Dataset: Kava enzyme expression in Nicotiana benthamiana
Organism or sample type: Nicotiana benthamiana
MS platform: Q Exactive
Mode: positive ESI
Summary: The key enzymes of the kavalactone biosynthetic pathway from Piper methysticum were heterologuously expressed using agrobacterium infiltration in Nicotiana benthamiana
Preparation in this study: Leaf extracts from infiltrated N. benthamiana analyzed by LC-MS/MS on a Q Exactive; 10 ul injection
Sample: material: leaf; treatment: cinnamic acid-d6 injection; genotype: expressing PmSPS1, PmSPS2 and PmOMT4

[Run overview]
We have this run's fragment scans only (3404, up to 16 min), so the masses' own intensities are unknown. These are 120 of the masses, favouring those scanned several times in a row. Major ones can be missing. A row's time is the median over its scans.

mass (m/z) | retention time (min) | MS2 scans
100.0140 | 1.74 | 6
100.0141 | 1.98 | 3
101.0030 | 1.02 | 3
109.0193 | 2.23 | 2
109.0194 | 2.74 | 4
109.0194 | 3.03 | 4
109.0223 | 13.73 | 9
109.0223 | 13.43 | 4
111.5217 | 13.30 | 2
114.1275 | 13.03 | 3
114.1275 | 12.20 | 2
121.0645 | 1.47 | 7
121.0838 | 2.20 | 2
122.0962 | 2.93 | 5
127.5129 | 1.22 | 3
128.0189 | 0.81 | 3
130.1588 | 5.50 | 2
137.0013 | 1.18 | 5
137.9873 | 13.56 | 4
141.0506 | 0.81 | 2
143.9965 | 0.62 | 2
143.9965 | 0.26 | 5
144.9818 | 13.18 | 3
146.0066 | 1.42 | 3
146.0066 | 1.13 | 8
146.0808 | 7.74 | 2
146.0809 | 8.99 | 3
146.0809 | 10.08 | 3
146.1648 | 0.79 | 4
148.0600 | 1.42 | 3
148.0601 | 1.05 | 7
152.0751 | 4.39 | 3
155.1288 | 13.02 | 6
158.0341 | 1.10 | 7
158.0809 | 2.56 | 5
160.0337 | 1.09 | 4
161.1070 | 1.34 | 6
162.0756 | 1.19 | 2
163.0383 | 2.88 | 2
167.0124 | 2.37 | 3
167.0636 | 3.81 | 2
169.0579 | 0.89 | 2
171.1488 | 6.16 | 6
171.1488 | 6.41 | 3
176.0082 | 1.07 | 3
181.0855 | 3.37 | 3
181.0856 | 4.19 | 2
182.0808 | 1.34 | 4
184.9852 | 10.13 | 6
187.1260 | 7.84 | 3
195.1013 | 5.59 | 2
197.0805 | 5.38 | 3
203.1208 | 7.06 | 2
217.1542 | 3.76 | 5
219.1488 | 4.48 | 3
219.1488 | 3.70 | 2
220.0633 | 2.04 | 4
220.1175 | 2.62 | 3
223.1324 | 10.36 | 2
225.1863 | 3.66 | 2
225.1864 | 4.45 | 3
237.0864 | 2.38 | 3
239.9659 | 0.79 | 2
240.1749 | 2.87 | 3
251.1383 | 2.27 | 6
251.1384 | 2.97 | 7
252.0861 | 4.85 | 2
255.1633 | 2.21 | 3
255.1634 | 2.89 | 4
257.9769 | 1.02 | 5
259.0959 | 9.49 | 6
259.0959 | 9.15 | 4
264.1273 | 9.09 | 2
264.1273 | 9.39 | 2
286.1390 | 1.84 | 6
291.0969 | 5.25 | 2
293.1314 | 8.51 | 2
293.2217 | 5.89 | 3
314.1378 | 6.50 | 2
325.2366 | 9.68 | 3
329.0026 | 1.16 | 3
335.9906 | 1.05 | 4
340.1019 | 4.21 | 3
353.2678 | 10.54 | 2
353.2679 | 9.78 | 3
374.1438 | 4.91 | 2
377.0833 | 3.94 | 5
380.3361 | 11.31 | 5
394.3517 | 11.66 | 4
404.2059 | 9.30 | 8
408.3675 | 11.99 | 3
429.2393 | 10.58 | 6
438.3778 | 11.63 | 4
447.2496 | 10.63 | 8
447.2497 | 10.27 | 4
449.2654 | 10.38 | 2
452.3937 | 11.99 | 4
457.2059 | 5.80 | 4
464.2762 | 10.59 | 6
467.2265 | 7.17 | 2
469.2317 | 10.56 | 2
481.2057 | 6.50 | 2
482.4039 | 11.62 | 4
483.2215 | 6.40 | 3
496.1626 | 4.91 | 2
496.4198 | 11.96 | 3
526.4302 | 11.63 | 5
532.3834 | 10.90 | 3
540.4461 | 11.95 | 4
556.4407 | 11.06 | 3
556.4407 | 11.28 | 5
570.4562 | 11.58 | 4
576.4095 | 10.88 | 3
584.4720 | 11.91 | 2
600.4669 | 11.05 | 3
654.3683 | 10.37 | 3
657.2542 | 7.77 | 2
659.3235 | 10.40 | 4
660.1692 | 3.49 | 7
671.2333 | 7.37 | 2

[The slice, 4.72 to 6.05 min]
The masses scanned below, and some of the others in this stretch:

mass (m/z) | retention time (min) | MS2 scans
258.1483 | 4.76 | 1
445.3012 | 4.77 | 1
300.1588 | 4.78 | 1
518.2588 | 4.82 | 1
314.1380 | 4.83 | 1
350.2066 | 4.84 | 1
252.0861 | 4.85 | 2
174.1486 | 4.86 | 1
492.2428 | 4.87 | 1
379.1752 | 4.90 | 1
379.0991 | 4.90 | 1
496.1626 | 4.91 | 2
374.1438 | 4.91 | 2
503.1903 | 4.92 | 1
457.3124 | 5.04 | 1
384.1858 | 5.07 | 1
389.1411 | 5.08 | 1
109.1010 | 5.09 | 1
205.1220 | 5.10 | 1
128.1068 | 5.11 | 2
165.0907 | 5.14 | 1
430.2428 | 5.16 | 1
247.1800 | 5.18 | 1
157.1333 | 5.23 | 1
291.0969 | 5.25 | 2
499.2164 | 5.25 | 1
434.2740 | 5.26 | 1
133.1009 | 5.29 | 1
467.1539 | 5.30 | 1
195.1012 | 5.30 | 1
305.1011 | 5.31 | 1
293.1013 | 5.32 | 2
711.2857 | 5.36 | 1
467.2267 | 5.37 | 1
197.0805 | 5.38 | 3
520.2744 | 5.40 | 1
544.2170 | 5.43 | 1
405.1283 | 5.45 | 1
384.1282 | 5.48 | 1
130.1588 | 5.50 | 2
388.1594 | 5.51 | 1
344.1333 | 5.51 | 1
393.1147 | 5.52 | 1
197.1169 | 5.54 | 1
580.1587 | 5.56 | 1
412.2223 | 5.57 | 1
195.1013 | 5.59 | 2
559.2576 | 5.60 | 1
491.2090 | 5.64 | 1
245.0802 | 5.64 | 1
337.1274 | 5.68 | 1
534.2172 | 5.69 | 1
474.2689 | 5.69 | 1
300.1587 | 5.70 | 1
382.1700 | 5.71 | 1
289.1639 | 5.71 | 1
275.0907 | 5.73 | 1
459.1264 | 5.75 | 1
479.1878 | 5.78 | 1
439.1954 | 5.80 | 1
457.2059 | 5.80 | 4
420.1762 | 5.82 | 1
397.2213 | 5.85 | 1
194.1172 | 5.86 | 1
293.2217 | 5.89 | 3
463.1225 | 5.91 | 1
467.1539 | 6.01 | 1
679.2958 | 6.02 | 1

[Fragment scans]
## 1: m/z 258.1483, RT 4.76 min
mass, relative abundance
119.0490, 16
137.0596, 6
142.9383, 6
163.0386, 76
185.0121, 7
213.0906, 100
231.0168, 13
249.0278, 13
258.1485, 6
The ion is C16H20NO2+.

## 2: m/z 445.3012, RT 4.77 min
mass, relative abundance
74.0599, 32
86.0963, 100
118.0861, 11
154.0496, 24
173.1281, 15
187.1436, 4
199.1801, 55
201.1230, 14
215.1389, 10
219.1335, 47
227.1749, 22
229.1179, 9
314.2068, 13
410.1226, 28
Likely formula C21H40N4O6 ([M+H]+, ion C21H41N4O6+).

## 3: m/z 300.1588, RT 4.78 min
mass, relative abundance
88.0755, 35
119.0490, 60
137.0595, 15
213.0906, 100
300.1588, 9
Assigned product ions: 213.0906 C14H13O2+, 137.0595 C8H9O2+, 119.0490 C8H7O+, 88.0755 C4H10NO+. Likely formula C18H21NO3 ([M+H]+, ion C18H22NO3+).

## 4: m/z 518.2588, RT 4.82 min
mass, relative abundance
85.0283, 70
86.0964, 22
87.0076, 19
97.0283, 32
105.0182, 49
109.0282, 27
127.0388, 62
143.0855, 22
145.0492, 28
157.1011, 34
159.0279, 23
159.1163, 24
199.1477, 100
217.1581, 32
The ion is C24H40NO11+.

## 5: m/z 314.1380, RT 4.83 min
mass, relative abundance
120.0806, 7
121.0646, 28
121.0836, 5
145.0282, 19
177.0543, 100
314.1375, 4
The ion is C18H20NO4+. Class: Phenols.

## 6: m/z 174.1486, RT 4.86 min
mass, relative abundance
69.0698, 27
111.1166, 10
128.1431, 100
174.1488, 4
Likely formula C9H19NO2 ([M+H]+, ion C9H20NO2+).
Chance of each structure for C9H19NO2 [M+H]+: 2-Amino-7-methyloctanoic acid, CC(C)CCCCC(N)C(=O)O 0.07 | 2-Aminononanoic acid, CCCCCCCC(N)C(=O)O 0.06 | something else 0.87

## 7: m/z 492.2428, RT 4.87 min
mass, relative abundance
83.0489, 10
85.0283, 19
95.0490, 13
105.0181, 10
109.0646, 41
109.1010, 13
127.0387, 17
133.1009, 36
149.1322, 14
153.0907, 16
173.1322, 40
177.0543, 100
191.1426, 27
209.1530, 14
Likely formula C22H34O11 ([M+NH4]+, ion C22H38NO11+).

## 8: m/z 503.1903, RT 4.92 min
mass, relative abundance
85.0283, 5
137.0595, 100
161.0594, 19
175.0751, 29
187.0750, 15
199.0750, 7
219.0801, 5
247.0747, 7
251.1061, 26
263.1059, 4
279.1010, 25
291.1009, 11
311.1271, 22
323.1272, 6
The ion is C26H31O10+.

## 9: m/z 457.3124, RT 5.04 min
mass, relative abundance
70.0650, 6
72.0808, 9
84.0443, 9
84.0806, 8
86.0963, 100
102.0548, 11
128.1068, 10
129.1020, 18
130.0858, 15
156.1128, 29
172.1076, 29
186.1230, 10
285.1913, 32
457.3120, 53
Likely formula C21H40N6O5 ([M+H]+, ion C21H41N6O5+).

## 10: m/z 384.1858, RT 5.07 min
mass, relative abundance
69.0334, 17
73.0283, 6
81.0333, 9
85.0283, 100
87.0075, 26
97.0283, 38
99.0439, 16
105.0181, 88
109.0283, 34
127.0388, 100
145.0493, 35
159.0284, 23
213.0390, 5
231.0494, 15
Fragment formulas: 145.0493 C6H9O4+, 127.0388 C6H7O3+, 109.0283 C6H5O2+, 105.0181 C3H5O4+, 97.0283 C5H5O2+, 85.0283 C4H5O2+. Likely formula C15H26O10 ([M+NH4]+, ion C15H30NO10+).
Chance of each structure for C15H26O10 [M+NH4]+: CCCCOCCOC1OC(COC(=O)CC(=O)O)C(O)C(O)C1O (in silico) 0.19 | something else 0.81

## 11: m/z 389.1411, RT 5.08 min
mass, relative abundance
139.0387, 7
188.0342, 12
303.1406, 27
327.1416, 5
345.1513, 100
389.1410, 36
Elutes with scan 10, and the two masses fit one molecule, C15H26O10, as [M+NH4]+ there and [M+Na]+ here. The ion is then C15H26NaO10+.

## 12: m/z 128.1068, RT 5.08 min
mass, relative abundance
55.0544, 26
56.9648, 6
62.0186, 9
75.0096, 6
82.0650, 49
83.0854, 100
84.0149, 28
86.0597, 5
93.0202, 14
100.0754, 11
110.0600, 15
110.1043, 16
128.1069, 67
Assigned ions: 100.0754 C5H10NO+, 83.0854 C6H11+, 82.0650 C5H8N+, 55.0544 C4H7+. The ion is C7H14NO+.
Chance of each structure for C7H13NO [M+H]+: N-Cyclohexylformamide, O=CNC1CCCCC1 0.38 | Cyclohexanecarboxamide, NC(=O)C1CCCCC1 0.06 | something else 0.56

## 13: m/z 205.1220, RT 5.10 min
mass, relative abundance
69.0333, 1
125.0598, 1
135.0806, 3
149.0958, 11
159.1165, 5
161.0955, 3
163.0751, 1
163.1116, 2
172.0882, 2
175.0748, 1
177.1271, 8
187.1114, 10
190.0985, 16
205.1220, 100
Peaks explained: 187.1114 C13H15O+, 177.1271 C12H17O+, 161.0955 C11H13O+, 159.1165 C12H15+, 149.0958 C10H13O+, 135.0806 C9H11O+. The ion is C13H17O2+.

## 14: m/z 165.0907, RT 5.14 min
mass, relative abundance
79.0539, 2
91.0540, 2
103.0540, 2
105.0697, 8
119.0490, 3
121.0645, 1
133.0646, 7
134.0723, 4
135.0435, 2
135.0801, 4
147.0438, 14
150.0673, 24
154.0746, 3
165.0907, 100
The ion is C10H13O2+. Possibly formed in the source.

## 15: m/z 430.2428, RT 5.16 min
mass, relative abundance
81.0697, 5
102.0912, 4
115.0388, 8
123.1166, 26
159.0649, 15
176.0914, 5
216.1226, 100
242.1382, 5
The ion is C21H36NO8+.

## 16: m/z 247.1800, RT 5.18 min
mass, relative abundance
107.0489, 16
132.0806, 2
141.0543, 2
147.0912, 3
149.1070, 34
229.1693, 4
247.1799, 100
Likely formula C15H22N2O ([M+H]+, ion C15H23N2O+). Class: Pyridines and derivatives.
Chance of each structure for C15H22N2O [M+H]+: CCCCCC(=O)N1CCCC1c1cccnc1 0.26 | CC(C)CCC(=O)N1CCCC1c1cccnc1 (in silico) 0.07 | something else 0.67

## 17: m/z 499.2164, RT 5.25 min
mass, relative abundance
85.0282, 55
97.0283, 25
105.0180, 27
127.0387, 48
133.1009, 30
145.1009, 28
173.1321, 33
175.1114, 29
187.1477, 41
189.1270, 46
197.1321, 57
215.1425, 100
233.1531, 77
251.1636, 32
The ion is C24H35O11+.

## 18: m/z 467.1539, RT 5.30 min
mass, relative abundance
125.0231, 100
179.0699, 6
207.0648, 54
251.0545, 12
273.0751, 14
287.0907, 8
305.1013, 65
The ion is C22H27O11+.

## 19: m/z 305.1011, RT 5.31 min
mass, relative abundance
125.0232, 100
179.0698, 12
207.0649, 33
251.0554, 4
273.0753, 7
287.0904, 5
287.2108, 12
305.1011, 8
Tentative composition C16H17O6+.

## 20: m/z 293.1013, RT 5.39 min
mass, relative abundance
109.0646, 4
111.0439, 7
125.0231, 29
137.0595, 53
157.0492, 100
Fragment formulas: 157.0492 C7H9O4+, 137.0595 C8H9O2+. Likely formula C15H16O6 ([M+H]+, ion C15H17O6+).
Chance of each structure for C15H16O6 [M+H]+: COc1ccc(C(O)C(O)c2cc(OC)cc(=O)o2)cc1 (in silico) 0.18 | something else 0.82

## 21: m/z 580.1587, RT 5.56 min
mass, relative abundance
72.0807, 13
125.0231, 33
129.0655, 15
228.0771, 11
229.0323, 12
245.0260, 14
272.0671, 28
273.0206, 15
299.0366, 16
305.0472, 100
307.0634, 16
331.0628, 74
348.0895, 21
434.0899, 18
Low-mass fragments fit 129.0655 C5H9N2O2+, 125.0231 C6H5O3+, 72.0807 C4H10N+.

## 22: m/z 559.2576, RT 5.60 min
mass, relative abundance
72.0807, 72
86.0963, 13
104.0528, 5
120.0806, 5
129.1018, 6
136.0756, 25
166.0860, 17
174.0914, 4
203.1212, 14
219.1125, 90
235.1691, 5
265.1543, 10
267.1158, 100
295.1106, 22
Fragment formulas: 219.1125 C12H15N2O2+, 136.0756 C8H10NO+, 72.0807 C4H10N+. The ion is C28H39N4O6S+.

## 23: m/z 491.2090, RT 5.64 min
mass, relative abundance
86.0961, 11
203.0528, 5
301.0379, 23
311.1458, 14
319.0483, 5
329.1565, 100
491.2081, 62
Neutral losses: C6H10O5 to 329.1565, C6H12O6 to 311.1458. Low-mass fragments fit 86.0961 C5H12N+.

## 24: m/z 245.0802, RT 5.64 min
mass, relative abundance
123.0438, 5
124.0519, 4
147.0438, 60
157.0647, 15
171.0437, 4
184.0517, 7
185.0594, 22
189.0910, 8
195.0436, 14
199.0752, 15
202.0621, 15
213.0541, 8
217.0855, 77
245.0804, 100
Fragment formulas: 217.0855 C13H13O3+, 199.0752 C13H11O2+, 195.0436 C13H7O2+, 185.0594 C12H9O2+, 157.0647 C11H9O+, 147.0438 C9H7O2+. 6-[2-(4-Hydroxyphenyl)ethenyl]-4-methoxypyran-2-one, C14H12O4, [M+H]+, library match (level 2). SMILES COc1cc(C=Cc2ccc(O)cc2)oc(=O)c1

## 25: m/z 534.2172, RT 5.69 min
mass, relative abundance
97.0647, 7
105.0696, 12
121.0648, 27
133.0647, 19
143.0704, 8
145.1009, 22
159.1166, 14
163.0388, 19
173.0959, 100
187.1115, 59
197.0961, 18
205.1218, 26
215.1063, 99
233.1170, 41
Likely formula C23H32O13 ([M+NH4]+, ion C23H36NO13+).

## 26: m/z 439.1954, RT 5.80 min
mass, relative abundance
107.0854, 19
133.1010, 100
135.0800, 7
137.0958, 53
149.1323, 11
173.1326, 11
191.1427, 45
The ion is C22H31O9+.

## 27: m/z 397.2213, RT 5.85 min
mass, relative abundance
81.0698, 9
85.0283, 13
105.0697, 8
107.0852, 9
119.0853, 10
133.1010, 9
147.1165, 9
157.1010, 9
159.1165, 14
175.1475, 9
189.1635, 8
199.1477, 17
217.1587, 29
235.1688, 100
Assigned ions: 235.1688 C15H23O2+, 217.1587 C15H21O+. Likely formula C21H32O7 ([M+H]+, ion C21H33O7+).

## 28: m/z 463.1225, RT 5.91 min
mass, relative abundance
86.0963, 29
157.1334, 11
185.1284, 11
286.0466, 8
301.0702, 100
Neutral losses: C6H10O5 to 301.0702. Low-mass fragments fit 157.1334 C8H17N2O+, 86.0963 C5H12N+. Often a marker: 86.0963 (leucine or isoleucine immonium); isomers are possible.

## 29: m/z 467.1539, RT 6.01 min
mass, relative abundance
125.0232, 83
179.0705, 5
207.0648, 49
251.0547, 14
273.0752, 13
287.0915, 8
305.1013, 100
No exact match. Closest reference: aloenin, COc1cc(-c2c(C)cc(O)cc2OC2OC(CO)C(O)C(O)C2O)oc(=O)c1 ([M+H]+ 411.1286), shifted by +56.0262 (+C3H4O). Formula C22H26O11, [M+H]+. The scaffold is a hypothesis.

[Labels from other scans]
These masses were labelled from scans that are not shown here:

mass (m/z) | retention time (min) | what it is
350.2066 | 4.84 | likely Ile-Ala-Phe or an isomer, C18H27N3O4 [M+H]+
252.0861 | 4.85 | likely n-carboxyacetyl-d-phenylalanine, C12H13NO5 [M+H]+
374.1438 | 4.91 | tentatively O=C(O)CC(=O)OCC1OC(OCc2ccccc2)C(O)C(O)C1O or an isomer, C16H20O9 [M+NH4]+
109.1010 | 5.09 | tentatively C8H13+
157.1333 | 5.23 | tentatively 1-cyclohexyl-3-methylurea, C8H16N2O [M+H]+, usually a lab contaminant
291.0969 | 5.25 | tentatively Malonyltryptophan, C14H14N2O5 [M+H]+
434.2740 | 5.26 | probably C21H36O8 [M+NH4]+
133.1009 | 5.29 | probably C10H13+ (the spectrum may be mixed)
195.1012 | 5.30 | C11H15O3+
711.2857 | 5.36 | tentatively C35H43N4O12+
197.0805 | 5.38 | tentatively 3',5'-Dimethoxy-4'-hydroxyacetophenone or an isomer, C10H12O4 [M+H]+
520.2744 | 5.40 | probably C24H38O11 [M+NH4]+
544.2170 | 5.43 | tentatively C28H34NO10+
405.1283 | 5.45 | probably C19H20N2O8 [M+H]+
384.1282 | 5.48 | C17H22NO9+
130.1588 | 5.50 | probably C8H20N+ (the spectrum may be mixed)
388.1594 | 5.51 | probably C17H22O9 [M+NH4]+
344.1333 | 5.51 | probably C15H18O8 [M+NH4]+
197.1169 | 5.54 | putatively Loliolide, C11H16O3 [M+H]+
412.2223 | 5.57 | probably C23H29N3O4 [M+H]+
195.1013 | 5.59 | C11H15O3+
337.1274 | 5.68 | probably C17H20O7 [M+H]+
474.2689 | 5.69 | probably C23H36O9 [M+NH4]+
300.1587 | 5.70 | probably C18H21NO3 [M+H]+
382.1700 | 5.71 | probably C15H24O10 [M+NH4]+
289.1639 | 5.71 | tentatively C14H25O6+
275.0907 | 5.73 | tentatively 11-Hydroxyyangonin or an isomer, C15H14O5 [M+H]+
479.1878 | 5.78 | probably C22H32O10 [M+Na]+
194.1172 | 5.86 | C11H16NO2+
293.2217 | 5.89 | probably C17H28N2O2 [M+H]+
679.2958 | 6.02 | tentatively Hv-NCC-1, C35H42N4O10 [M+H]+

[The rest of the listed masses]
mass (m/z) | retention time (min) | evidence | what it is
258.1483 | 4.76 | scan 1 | C16H20NO2+
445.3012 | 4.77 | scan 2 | probably C21H40N4O6 [M+H]+
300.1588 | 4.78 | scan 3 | probably C18H21NO3 [M+H]+
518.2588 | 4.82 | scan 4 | C24H40NO11+
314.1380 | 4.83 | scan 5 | C18H20NO4+
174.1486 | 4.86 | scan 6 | probably C9H19NO2 [M+H]+
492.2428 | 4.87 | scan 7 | probably C22H34O11 [M+NH4]+
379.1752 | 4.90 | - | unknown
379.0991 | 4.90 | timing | probably [M+Na]+ of the molecule that gives 374.1438 (tentatively O=C(O)CC(=O)OCC1OC(OCc2ccccc2)C(O)C(O)C1O or an isomer)
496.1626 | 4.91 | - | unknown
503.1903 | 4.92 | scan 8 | C26H31O10+
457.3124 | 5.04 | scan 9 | probably C21H40N6O5 [M+H]+
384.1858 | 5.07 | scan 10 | probably C15H26O10 [M+NH4]+
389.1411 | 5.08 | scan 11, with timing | probably [M+Na]+ of the molecule that gives 384.1858 (C15H26O10)
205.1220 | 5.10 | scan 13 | C13H17O2+
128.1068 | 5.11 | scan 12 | C7H14NO+
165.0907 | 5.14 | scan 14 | C10H13O2+
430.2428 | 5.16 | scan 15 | C21H36NO8+
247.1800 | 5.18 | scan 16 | probably C15H22N2O [M+H]+
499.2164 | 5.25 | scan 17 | C24H35O11+
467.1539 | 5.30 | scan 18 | C22H27O11+
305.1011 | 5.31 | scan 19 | tentatively C16H17O6+
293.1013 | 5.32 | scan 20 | probably C15H16O6 [M+H]+
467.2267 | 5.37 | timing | probably [M+H-2H2O]+ of the molecule that gives 520.2744 (C24H38O11)
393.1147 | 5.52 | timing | probably [M+Na]+ of the molecule that gives 388.1594 (C17H22O9)
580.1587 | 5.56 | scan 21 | unknown
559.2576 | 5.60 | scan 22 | C28H39N4O6S+
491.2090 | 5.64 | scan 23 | unknown
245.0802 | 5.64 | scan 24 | putatively 6-[2-(4-Hydroxyphenyl)ethenyl]-4-methoxypyran-2-one, C14H12O4 [M+H]+
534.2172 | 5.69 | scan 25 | probably C23H32O13 [M+NH4]+
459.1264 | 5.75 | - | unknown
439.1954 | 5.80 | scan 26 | C22H31O9+
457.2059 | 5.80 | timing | probably [M+H]+ of the molecule that gives 479.1878 (C22H32O10)
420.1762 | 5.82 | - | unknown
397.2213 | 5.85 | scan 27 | probably C21H32O7 [M+H]+
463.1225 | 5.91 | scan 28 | unknown
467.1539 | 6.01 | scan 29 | probably C22H26O11 [M+H]+

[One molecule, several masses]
- At 4.91 min, 2 masses probably come from one molecule, tentatively O=C(O)CC(=O)OCC1OC(OCc2ccccc2)C(O)C(O)C1O or an isomer (C16H20O9): 374.1438 [M+NH4]+ and 379.0991 [M+Na]+.
- At 5.07 min, 2 masses probably come from one molecule, C15H26O10: 384.1858 [M+NH4]+ and 389.1411 [M+Na]+.
- At 5.40 min, 2 masses probably come from one molecule, C24H38O11: 520.2744 [M+NH4]+ and 467.2267 [M+H-2H2O]+.
- At 5.51 min, 2 masses probably come from one molecule, C17H22O9: 388.1594 [M+NH4]+ and 393.1147 [M+Na]+.
- At 5.78 min, 2 masses probably come from one molecule, C22H32O10: 479.1878 [M+Na]+ and 457.2059 [M+H]+.